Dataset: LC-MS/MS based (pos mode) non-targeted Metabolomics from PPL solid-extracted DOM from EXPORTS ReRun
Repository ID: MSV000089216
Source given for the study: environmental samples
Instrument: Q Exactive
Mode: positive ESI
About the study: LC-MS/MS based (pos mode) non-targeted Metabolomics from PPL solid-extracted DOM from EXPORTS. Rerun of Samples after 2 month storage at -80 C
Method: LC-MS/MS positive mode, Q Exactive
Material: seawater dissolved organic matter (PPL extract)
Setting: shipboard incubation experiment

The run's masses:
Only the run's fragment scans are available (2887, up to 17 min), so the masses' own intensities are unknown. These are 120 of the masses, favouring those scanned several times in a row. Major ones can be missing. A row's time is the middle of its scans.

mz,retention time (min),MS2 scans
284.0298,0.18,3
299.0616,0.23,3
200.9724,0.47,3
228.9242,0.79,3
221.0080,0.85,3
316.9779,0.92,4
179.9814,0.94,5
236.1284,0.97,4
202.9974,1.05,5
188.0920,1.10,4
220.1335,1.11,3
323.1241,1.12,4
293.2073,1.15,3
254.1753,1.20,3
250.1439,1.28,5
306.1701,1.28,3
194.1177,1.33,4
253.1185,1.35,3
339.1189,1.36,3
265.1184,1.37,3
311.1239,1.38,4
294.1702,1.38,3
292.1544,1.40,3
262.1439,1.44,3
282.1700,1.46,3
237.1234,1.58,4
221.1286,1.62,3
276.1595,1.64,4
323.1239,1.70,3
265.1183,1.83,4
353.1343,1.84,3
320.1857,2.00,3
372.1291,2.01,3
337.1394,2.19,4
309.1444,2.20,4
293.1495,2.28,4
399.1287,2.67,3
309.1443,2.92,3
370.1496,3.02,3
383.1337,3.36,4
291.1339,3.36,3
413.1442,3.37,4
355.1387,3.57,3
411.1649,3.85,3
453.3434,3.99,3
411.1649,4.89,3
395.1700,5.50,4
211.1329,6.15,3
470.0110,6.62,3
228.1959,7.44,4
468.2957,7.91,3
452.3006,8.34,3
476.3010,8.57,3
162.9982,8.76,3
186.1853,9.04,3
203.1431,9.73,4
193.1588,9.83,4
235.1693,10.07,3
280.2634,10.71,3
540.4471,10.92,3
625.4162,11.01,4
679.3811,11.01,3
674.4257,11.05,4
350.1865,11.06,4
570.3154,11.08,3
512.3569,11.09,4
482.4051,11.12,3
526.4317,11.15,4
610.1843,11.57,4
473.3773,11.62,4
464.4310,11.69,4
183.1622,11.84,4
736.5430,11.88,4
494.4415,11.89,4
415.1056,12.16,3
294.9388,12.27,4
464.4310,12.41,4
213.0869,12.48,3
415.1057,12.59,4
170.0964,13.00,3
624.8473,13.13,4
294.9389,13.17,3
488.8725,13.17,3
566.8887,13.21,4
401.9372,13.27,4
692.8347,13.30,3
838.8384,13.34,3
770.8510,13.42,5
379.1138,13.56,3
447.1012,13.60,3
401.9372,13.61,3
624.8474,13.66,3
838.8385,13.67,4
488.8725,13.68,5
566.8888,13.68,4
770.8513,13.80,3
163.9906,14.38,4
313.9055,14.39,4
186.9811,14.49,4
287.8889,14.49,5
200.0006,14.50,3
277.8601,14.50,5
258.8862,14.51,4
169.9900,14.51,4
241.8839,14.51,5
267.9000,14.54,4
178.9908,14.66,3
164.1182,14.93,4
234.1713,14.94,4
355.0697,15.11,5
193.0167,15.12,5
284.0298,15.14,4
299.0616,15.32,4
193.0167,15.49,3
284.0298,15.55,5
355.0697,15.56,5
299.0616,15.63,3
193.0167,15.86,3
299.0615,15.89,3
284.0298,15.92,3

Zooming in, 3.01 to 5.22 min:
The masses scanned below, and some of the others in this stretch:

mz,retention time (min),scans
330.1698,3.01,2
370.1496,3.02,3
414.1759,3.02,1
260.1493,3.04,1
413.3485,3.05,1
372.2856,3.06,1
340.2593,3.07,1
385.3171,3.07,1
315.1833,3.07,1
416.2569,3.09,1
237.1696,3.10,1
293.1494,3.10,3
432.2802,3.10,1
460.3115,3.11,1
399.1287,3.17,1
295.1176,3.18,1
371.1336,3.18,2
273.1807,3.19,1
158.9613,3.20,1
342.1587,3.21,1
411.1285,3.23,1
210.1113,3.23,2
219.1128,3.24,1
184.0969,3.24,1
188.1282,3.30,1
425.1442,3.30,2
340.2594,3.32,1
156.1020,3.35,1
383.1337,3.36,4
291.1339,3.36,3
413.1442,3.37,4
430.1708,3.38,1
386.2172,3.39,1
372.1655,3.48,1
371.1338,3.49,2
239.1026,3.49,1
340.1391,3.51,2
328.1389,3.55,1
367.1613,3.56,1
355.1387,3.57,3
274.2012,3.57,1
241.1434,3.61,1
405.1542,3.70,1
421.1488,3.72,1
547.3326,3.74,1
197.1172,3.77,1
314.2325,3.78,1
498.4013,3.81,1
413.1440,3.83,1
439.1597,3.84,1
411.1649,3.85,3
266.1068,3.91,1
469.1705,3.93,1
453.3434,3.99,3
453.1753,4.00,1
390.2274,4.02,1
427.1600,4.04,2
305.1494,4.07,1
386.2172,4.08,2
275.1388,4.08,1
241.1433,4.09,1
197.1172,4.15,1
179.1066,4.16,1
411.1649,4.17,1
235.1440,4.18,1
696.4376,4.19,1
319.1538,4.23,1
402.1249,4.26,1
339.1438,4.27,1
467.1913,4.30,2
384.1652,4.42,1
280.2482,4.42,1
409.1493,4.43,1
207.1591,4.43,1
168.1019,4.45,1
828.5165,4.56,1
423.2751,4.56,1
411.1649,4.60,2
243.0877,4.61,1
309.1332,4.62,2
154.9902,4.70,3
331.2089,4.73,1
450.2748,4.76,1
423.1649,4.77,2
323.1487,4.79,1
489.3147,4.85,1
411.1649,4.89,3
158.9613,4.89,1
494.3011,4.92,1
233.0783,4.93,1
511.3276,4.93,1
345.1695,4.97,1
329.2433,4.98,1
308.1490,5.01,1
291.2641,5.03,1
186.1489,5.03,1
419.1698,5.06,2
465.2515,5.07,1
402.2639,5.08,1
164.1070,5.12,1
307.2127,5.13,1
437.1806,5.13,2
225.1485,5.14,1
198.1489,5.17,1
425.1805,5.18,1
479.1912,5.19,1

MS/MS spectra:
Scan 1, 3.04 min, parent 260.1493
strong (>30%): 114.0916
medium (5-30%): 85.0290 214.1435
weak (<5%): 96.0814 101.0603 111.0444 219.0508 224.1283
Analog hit: a known compound | CCCCC(=O)NCCCCCC(=O)O | [M+H]+ | delta +43.9898 | +CO2. So [M+H]+ of C12H21NO5. Reads as a carboxyl group added. The link is tentative.
Peaks:
  m/z 114.0916 C6H12NO+
  m/z 111.0444 C6H7O2+
  m/z 101.0603 C5H9O2+
  m/z 96.0814 C6H10N+
  m/z 85.0290 C4H5O2+

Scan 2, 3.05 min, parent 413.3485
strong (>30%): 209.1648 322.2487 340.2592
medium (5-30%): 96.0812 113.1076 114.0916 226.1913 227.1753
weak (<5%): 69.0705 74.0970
By mass alone: 114.0916 C6H12NO+, 113.1076 C6H13N2+, 96.0812 C6H10N+. Formula: undetermined. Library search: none.

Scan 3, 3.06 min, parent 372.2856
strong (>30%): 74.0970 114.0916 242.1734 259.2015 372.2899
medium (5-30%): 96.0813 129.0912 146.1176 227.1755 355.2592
Losses from the precursor: NH3 to 355.2592. By mass alone: 146.1176 C7H16NO2+, 129.0912 C7H13O2+, 114.0916 C6H12NO+, 96.0813 C6H10N+, 74.0970 C4H12N+. Formula: undetermined. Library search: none.

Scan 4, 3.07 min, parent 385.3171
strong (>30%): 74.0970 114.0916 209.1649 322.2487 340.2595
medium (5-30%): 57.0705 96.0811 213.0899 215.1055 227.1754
Losses from the precursor: C2H7N to 340.2595. By mass alone: 114.0916 C6H12NO+, 96.0811 C6H10N+, 74.0970 C4H12N+, 57.0705 C4H9+. Formula: undetermined. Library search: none.

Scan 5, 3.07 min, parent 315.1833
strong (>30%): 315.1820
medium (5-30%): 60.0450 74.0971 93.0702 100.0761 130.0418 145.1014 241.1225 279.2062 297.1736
Losses from the precursor: H2O to 297.1736, HCl to 279.2062. By mass alone: 145.1014 C11H13+, 100.0761 C5H10NO+, 93.0702 C7H9+, 74.0971 C4H12N+, 60.0450 C2H6NO+. Formula: undetermined. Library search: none.

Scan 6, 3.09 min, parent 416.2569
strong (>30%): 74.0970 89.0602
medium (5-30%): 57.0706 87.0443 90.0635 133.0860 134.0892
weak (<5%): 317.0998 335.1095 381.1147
Likely Nonaethylene glycol, OCCOCCOCCOCCOCCOCCOCCOCCOCCO (C18H38O10, [M+H]+). What was isolated is the M+1 isotope of that ion. Confidence 0.74.

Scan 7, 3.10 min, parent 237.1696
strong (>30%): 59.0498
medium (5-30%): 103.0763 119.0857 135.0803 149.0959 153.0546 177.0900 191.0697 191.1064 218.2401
C11H25O5+; most likely C11H24O5 as [M+H]+. No structure assigned. Confidence 0.92. Likely class: Organooxygen compounds.
Peaks:
  m/z 149.0959 C10H13O+
  m/z 135.0803 C9H11O+
  m/z 119.0857 C9H11+
  m/z 103.0763 C5H11O2+
  m/z 59.0498 C3H7O+

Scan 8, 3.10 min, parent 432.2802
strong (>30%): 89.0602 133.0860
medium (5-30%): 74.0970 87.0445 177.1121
Likely Nonaethylene glycol, OCCOCCOCCOCCOCCOCCOCCOCCOCCO (C18H38O10, [M+NH4]+). Confidence 0.87.
Candidates for C18H38O10 [M+NH4]+, with the chance of each:
  Nonaethylene glycol, OCCOCCOCCOCCOCCOCCOCCOCCOCCO (0.87)
  something else (0.13)
Peaks:
  m/z 177.1121 C8H17O4+
  m/z 133.0860 C6H13O3+
  m/z 89.0602 C4H9O2+
  m/z 87.0445 C4H7O2+

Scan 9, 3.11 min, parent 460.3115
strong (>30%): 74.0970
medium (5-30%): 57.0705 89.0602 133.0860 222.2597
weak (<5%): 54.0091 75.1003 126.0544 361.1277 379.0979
By mass alone: 133.0860 C6H13O3+, 89.0602 C4H9O2+, 74.0970 C4H12N+, 57.0705 C4H9+. Commonly read as 133.0860 (polyethylene glycol unit), 89.0602 (polyethylene glycol unit), though other structures fit. Formula: undetermined. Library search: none.

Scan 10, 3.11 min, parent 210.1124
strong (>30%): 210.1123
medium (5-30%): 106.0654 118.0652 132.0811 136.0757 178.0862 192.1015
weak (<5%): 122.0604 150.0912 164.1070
C11H16NO3+; most likely C11H15NO3 as [M+H]+. No structure assigned. Confidence 0.72.
Candidates for C11H15NO3 [M+H]+, with the chance of each:
  methyl 5-(1-oxidopyridin-1-ium-3-yl)pentanoate, COC(=O)CCCCc1ccc[n+]([O-])c1 (0.30)
  something else (0.70)
Peaks:
  m/z 210.1123 C11H16NO3+ precursor
  m/z 192.1015 C11H14NO2+ loss of H2O
  m/z 178.0862 C10H12NO2+ loss of CH4O
  m/z 164.1070 C10H14NO+ loss of CH2O2
  m/z 150.0912 C9H12NO+ loss of C2H4O2
  m/z 136.0757 C8H10NO+ loss of C3H6O2
  m/z 132.0811 C9H10N+ loss of C2H6O3
  m/z 122.0604 C7H8NO+ loss of C4H8O2
  m/z 118.0652 C8H8N+ loss of C3H8O3
  m/z 106.0654 C7H8N+

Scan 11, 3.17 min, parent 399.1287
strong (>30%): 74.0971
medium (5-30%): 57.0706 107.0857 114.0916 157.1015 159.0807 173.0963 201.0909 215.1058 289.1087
C18H23O10+; most likely C18H22O10 as [M+H]+. No structure assigned. Some main peaks are unassigned, so the spectrum may be mixed.

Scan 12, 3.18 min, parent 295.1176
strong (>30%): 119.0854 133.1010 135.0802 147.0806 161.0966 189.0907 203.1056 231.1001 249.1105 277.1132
C15H19O6+; most likely C15H18O6 as [M+H]+. No structure assigned. Confidence 0.96.
Peaks:
  m/z 189.0907 C12H13O2+
  m/z 161.0966 C11H13O+
  m/z 147.0806 C10H11O+
  m/z 135.0802 C9H11O+
  m/z 133.1010 C10H13+
  m/z 119.0854 C9H11+

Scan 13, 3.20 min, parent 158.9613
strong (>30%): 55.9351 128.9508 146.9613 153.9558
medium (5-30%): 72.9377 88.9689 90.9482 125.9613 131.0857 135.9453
Likely salt cluster ion. Confidence 0.80.

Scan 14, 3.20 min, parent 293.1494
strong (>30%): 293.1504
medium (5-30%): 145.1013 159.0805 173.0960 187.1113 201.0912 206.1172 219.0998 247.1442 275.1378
Best ion formula, uncertain: C15H21N2O4+. Confidence 0.84.
Peaks:
  m/z 293.1504 C15H21N2O4+ precursor
  m/z 247.1442 C14H19N2O2+ loss of CH2O2
  m/z 206.1172 C12H16NO2+ loss of C3H5NO2
  m/z 201.0912 C13H13O2+ loss of C2H8N2O2
  m/z 187.1113 C13H15O+
  m/z 173.0960 C12H13O+
  m/z 159.0805 C11H11O+
  m/z 145.1013 C11H13+

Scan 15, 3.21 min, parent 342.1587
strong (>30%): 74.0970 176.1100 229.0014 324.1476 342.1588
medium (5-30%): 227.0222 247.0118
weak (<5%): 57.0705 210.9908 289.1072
By mass alone: 74.0970 C4H12N+, 57.0705 C4H9+. Formula: undetermined. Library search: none.

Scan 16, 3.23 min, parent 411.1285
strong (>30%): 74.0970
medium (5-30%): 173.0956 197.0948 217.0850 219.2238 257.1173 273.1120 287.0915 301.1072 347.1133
Best ion formula, uncertain: C19H23O10+.

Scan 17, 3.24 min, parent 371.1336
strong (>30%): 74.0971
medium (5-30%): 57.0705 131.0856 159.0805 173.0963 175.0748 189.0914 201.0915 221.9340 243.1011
C17H23O9+; most likely C17H22O9 as [M+H]+. No structure assigned.

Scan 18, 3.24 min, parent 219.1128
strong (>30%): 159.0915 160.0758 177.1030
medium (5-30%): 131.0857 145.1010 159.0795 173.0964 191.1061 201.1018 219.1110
Tentatively N-Acetylserotonin, CC(=O)NCCc1c[nH]c2ccc(O)cc12 or a related isomer (C12H14N2O2, [M+H]+). Confidence 0.51.
Candidates for C12H14N2O2 [M+H]+, with the chance of each:
  N-Acetylserotonin, CC(=O)NCCc1c[nH]c2ccc(O)cc12 (0.09)
  N-[2-(2-oxo-1,3-dihydroindol-3-yl)ethyl]acetamide, CC(=O)NCCC1C(=O)Nc2ccccc21 (0.09)
  1-acetyl-1,2,3,3a,8,8ahexahydropyrrolo[2,3-b]indol-3a-ol, CC(=O)N1CCC2(O)c3ccccc3NC12 (0.04)
  something else (0.78)
Peaks:
  m/z 219.1110 C12H15N2O2+ precursor
  m/z 177.1030 C10H13N2O+ loss of C2H2O
  m/z 160.0758 C10H10NO+ loss of C2H5NO
  m/z 159.0915 C10H11N2+ loss of C2H4O2
  m/z 145.1010 C11H13+ loss of CH2N2O2
  m/z 131.0857 C10H11+ loss of C2H4N2O2

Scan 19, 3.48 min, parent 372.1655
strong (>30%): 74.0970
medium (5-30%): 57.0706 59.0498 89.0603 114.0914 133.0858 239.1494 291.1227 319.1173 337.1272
Ion formula C17H26NO8+; adduct and structure open. Confidence 0.95.
Peaks:
  m/z 291.1227 C16H19O5+
  m/z 133.0858 C6H13O3+
  m/z 89.0603 C4H9O2+
  m/z 59.0498 C3H7O+
  m/z 57.0706 C4H9+

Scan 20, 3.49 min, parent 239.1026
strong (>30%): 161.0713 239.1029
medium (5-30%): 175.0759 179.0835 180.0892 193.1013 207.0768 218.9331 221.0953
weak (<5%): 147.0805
C11H15N2O4+; most likely C11H14N2O4 as [M+H]+. No structure assigned. Confidence 0.95.
Candidates for C11H14N2O4 [M+H]+, with the chance of each:
  3-[5-(3-methoxy-3-oxopropyl)pyrazin-2-yl]propanoic acid, COC(=O)CCc1cnc(CCC(=O)O)cn1 (0.17)
  something else (0.83)
Peaks:
  m/z 239.1029 C11H15N2O4+ precursor
  m/z 207.0768 C10H11N2O3+ loss of CH4O
  m/z 180.0892 C9H12N2O2+•
  m/z 161.0713 C9H9N2O+ loss of C2H6O3
  m/z 147.0805 C10H11O+ loss of CH4N2O3

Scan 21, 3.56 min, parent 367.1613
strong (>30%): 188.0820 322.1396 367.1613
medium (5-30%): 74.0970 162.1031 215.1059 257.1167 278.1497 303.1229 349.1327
Losses from the precursor: CH3NO to 322.1396. By mass alone: 162.1031 C9H12N3+, 74.0970 C4H12N+. Formula: undetermined. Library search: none.

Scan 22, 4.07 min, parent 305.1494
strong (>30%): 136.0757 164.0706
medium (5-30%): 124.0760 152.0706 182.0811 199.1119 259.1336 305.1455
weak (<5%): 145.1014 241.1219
Ion formula C16H21N2O4+; adduct and structure open. Confidence 1.00.
Peaks:
  m/z 199.1119 C14H15O+
  m/z 182.0811 C9H12NO3+
  m/z 164.0706 C9H10NO2+
  m/z 152.0706 C8H10NO2+
  m/z 145.1014 C11H13+
  m/z 136.0757 C8H10NO+
  m/z 124.0760 C7H10NO+

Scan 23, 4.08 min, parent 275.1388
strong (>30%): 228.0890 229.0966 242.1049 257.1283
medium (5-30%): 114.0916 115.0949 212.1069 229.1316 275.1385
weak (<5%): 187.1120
C15H19N2O3+; most likely C15H18N2O3 as [M+H]+. No structure assigned. Confidence 0.91.
Peaks:
  m/z 275.1385 C15H19N2O3+ precursor
  m/z 257.1283 C15H17N2O2+ loss of H2O
  m/z 242.1049 C14H14N2O2+•
  m/z 228.0890 C13H12N2O2+•
  m/z 212.1069 C14H14NO+ loss of CH5NO2
  m/z 187.1120 C13H15O+ loss of C2H4N2O2
  m/z 114.0916 C6H12NO+

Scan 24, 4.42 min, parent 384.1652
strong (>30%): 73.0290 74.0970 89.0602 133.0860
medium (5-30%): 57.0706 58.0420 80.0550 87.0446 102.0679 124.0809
Ion formula C18H26NO8+; adduct and structure open. Confidence 0.98.
Peaks:
  m/z 133.0860 C6H13O3+
  m/z 89.0602 C4H9O2+
  m/z 87.0446 C4H7O2+
  m/z 73.0290 C3H5O2+
  m/z 57.0706 C4H9+

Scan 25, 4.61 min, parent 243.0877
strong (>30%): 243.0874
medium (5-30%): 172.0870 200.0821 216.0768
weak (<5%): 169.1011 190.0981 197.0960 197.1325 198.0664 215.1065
[M+H]+, C12H10N4O2, Cc1cc2nc3[nH]c(=O)[nH]c(=O)c3nc2cc1C, lumichrome [level 2].
Peaks:
  m/z 243.0874 C12H11N4O2+ precursor
  m/z 216.0768 C11H10N3O2+ loss of HCN
  m/z 200.0821 C11H10N3O+ loss of HNCO
  m/z 198.0664 C11H8N3O+ loss of CH3NO
  m/z 172.0870 C10H10N3+ loss of C2HNO2

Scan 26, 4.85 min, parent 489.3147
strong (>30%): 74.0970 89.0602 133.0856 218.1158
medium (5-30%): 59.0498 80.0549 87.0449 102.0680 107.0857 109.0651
C22H46N2NaO8+; most likely C11H23NO4 as [2M+Na]+. No structure assigned. Another ion of the same compound would help confirm this. Confidence 0.70.
Peaks:
  m/z 133.0856 C6H13O3+
  m/z 109.0651 C7H9O+
  m/z 107.0857 C8H11+
  m/z 89.0602 C4H9O2+
  m/z 87.0449 C4H7O2+
  m/z 74.0970 C4H12N+
  m/z 59.0498 C3H7O+

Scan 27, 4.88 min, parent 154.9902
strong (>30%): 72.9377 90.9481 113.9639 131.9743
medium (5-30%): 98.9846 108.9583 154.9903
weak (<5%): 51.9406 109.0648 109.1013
Likely inorganic or metal-containing ion. Confidence 0.80.

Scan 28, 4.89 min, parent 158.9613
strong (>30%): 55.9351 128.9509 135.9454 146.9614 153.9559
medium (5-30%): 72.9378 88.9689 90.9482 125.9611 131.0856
Likely salt cluster ion. Confidence 0.80.

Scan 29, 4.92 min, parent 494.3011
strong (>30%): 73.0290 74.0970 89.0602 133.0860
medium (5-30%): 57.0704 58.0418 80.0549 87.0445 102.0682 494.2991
By mass alone: 133.0860 C6H13O3+, 89.0602 C4H9O2+, 87.0445 C4H7O2+, 74.0970 C4H12N+, 73.0290 C3H5O2+, 57.0704 C4H9+. Commonly read as 133.0860 (polyethylene glycol unit), 89.0602 (polyethylene glycol unit), though other structures fit. Formula: undetermined. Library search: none.

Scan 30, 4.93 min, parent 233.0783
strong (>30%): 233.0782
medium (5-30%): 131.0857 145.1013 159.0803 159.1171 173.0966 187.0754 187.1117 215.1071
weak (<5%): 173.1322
C11H14NaO4+; most likely C11H14O4 as [M+Na]+. No structure assigned.

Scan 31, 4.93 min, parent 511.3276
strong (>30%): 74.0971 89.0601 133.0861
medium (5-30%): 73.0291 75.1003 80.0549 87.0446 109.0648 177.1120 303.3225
By mass alone: 133.0861 C6H13O3+, 109.0648 C7H9O+, 89.0601 C4H9O2+, 87.0446 C4H7O2+, 74.0971 C4H12N+. Commonly read as 133.0861 (polyethylene glycol unit), 89.0601 (polyethylene glycol unit), though other structures fit. Formula: undetermined. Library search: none.

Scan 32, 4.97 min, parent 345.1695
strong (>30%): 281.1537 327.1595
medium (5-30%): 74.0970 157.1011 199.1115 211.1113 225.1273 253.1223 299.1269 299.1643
Ion formula C20H25O5+; adduct and structure open. Confidence 1.00.
Peaks:
  m/z 327.1595 C20H23O4+ loss of H2O
  m/z 299.1643 C19H23O3+ loss of CH2O2
  m/z 281.1537 C19H21O2+ loss of CH2O2 + H2O
  m/z 253.1223 C17H17O2+ loss of C3H8O3
  m/z 225.1273 C16H17O+
  m/z 211.1113 C15H15O+
  m/z 199.1115 C14H15O+
  m/z 157.1011 C12H13+

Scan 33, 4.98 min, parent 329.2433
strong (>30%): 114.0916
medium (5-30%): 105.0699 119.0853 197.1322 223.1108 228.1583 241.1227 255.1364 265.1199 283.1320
C17H33N2O4+; most likely C17H32N2O4 as [M+H]+. No structure assigned. Confidence 0.70.
Peaks:
  m/z 197.1322 C15H17+
  m/z 119.0853 C9H11+
  m/z 114.0916 C6H12NO+
  m/z 105.0699 C8H9+

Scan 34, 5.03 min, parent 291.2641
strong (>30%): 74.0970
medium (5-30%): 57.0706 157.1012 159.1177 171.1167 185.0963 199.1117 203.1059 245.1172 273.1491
By mass alone: 74.0970 C4H12N+. Candidate ion formulas, none certain: C15H35N2O3+, score 0.10. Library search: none.

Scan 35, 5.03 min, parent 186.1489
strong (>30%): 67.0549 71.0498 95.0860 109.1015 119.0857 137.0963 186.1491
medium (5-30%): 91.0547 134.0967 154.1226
C10H20NO2+; most likely C10H19NO2 as [M+H]+. No structure assigned. Confidence 0.89.
Peaks:
  m/z 186.1491 C10H20NO2+ precursor
  m/z 154.1226 C9H16NO+ loss of CH4O
  m/z 137.0963 C9H13O+
  m/z 134.0967 C9H12N+
  m/z 119.0857 C9H11+
  m/z 109.1015 C8H13+ loss of C2H7NO2
  m/z 95.0860 C7H11+ loss of C3H9NO2
  m/z 91.0547 C7H7+
  m/z 71.0498 C4H7O+
  m/z 67.0549 C5H7+

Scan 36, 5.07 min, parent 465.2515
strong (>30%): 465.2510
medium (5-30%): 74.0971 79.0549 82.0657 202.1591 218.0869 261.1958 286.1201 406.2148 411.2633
By mass alone: 82.0657 C5H8N+, 79.0549 C6H7+, 74.0971 C4H12N+. Formula: undetermined. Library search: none.

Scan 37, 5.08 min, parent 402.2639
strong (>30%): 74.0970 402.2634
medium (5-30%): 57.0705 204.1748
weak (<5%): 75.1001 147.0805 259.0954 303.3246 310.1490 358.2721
Best ion formula, uncertain: C24H36NO4+. Confidence 0.68.
Peaks:
  m/z 402.2634 C24H36NO4+ precursor
  m/z 204.1748 C14H22N+
  m/z 74.0970 C4H12N+
  m/z 57.0705 C4H9+

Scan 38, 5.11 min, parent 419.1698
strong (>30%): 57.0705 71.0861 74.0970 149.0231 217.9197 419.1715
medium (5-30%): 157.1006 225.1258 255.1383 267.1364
Best ion formula, uncertain: C22H27O8+.

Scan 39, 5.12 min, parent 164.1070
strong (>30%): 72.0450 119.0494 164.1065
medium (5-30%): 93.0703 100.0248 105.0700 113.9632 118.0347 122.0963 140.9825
Best ion formula, uncertain: C10H14NO+. The call may need more than this one scan. Confidence 0.70.
Candidates for C10H13NO [M+H]+, with the chance of each:
  N,N,4-trimethylbenzamide, Cc1ccc(C(=O)N(C)C)cc1 (0.05)
  n,n,3-trimethylbenzamide, Cc1cccc(C(=O)N(C)C)c1 (0.05)
  something else (0.90)
Peaks:
  m/z 164.1065 C10H14NO+ precursor
  m/z 122.0963 C8H12N+ loss of C2H2O
  m/z 119.0494 C8H7O+ loss of C2H7N
  m/z 105.0700 C8H9+ loss of C2H5NO
  m/z 93.0703 C7H9+ loss of C3H5NO
  m/z 72.0450 C3H6NO+ loss of C7H8

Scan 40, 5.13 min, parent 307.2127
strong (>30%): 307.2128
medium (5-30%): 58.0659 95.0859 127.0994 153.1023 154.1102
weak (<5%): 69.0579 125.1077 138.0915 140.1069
Possibly a dimer of the ion at 154.1102. By mass alone: 153.1023 C8H13N2O+, 140.1069 C8H14NO+, 138.0915 C8H12NO+, 125.1077 C7H13N2+, 95.0859 C7H11+. Formula: undetermined. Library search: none.

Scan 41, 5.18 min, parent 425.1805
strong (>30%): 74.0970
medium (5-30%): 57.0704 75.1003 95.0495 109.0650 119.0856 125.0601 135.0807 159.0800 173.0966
Best ion formula, uncertain: C21H29O9+. This scan alone may not settle the call. Some main peaks are unassigned, so the spectrum may be mixed.

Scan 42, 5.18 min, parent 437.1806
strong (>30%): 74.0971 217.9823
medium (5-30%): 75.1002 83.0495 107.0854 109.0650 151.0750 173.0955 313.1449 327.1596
Best ion formula, uncertain: C22H29O9+. This scan alone may not settle the call. Some main peaks are unassigned, so the spectrum may be mixed.

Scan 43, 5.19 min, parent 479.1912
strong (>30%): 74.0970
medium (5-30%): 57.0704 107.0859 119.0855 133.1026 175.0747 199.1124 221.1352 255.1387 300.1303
By mass alone: 119.0855 C9H11+, 107.0859 C8H11+, 74.0970 C4H12N+, 57.0704 C4H9+. Formula: undetermined. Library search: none.

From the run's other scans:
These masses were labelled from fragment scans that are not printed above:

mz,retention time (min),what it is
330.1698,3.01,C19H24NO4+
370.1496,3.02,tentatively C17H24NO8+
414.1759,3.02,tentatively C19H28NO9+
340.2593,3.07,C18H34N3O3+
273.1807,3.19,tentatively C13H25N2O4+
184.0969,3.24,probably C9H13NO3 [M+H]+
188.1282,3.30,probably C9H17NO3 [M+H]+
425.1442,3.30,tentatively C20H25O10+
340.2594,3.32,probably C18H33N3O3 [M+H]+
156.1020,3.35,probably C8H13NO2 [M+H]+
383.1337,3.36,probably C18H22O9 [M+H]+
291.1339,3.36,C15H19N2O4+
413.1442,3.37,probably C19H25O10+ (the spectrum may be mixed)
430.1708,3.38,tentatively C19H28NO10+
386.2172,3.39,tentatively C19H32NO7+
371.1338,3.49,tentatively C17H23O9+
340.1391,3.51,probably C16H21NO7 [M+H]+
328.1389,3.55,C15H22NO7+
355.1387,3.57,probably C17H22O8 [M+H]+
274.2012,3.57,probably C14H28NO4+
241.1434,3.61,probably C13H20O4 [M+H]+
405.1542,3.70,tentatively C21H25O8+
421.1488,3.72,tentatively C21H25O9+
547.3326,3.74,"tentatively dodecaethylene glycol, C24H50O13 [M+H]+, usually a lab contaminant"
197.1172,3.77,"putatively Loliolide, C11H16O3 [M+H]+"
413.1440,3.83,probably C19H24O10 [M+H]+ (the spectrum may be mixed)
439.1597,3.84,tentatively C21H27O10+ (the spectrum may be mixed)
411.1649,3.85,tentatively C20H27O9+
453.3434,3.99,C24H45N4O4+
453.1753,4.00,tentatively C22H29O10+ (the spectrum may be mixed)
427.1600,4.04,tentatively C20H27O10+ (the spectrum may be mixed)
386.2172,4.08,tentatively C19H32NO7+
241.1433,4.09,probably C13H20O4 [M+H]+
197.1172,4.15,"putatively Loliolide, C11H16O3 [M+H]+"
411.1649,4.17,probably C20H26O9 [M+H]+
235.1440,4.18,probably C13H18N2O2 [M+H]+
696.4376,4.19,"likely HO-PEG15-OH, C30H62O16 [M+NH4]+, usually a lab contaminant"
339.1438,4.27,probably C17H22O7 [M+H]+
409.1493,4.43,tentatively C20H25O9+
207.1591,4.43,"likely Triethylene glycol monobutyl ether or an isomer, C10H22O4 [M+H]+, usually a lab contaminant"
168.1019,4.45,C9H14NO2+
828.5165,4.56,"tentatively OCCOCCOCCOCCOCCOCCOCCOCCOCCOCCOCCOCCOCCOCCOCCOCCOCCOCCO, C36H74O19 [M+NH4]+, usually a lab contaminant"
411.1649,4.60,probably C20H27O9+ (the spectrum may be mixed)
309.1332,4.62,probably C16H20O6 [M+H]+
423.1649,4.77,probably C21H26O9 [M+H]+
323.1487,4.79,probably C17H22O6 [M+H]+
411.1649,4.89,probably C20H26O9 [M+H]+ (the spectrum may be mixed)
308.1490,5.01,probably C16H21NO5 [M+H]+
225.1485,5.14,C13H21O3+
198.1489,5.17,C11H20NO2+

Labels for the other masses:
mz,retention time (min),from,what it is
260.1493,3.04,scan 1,probably C12H21NO5 [M+H]+
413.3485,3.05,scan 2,unknown
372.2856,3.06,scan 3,unknown
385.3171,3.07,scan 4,unknown
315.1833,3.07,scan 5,unknown
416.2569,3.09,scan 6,perhaps an isotope peak of C18H39O10+
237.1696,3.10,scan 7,probably C11H24O5 [M+H]+
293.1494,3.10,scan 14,tentatively C15H21N2O4+
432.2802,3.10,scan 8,"likely Nonaethylene glycol, C18H38O10 [M+NH4]+, usually a lab contaminant"
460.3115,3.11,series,"likely a PEG-type polymer or detergent, one of a series with steps of C2H4O"
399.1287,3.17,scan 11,probably C18H22O10 [M+H]+ (the spectrum may be mixed)
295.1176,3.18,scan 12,probably C15H18O6 [M+H]+
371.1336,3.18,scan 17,probably C17H22O9 [M+H]+
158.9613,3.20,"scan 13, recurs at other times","probably a salt cluster ion (perhaps background, or a peak's tail)"
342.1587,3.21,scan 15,unknown
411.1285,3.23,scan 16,tentatively C19H23O10+
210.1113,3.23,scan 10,probably C11H15NO3 [M+H]+
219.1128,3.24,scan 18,"tentatively N-Acetylserotonin or an isomer, C12H14N2O2 [M+H]+"
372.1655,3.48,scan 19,C17H26NO8+
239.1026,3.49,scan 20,probably C11H14N2O4 [M+H]+
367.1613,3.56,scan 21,unknown
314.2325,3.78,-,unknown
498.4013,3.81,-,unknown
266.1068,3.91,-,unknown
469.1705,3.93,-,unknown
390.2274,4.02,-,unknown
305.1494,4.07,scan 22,C16H21N2O4+
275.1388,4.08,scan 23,probably C15H18N2O3 [M+H]+
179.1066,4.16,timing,probably [M+H-H2O]+ of the molecule that gives 197.1172 (putatively Loliolide)
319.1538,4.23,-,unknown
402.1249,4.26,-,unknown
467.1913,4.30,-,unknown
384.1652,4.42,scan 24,C18H26NO8+
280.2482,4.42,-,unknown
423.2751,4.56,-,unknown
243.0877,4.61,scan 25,"putatively lumichrome, C12H10N4O2 [M+H]+"
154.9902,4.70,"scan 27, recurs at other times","probably an inorganic or metal-containing ion (perhaps background, or a peak's tail)"
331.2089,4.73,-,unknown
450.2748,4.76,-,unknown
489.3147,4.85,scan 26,probably C11H23NO4 [2M+Na]+
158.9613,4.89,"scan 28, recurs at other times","probably a salt cluster ion (perhaps background, or a peak's tail)"
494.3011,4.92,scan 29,unknown
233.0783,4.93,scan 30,probably C11H14O4 [M+Na]+
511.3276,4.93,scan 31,unknown
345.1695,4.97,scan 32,C20H25O5+
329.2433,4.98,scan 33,probably C17H32N2O4 [M+H]+
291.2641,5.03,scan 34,unknown
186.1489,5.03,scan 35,probably C10H19NO2 [M+H]+
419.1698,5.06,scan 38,tentatively C22H27O8+
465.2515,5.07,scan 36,unknown
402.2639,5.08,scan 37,tentatively C24H36NO4+
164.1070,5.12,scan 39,tentatively C10H14NO+
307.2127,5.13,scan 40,unknown
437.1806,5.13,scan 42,tentatively C22H29O9+ (the spectrum may be mixed)
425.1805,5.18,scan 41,tentatively C21H29O9+ (the spectrum may be mixed)
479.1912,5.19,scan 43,unknown

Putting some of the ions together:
- At 4.15 min, 2 masses probably come from one molecule, putatively Loliolide (C11H16O3): 197.1172 [M+H]+ and 179.1066 [M+H-H2O]+.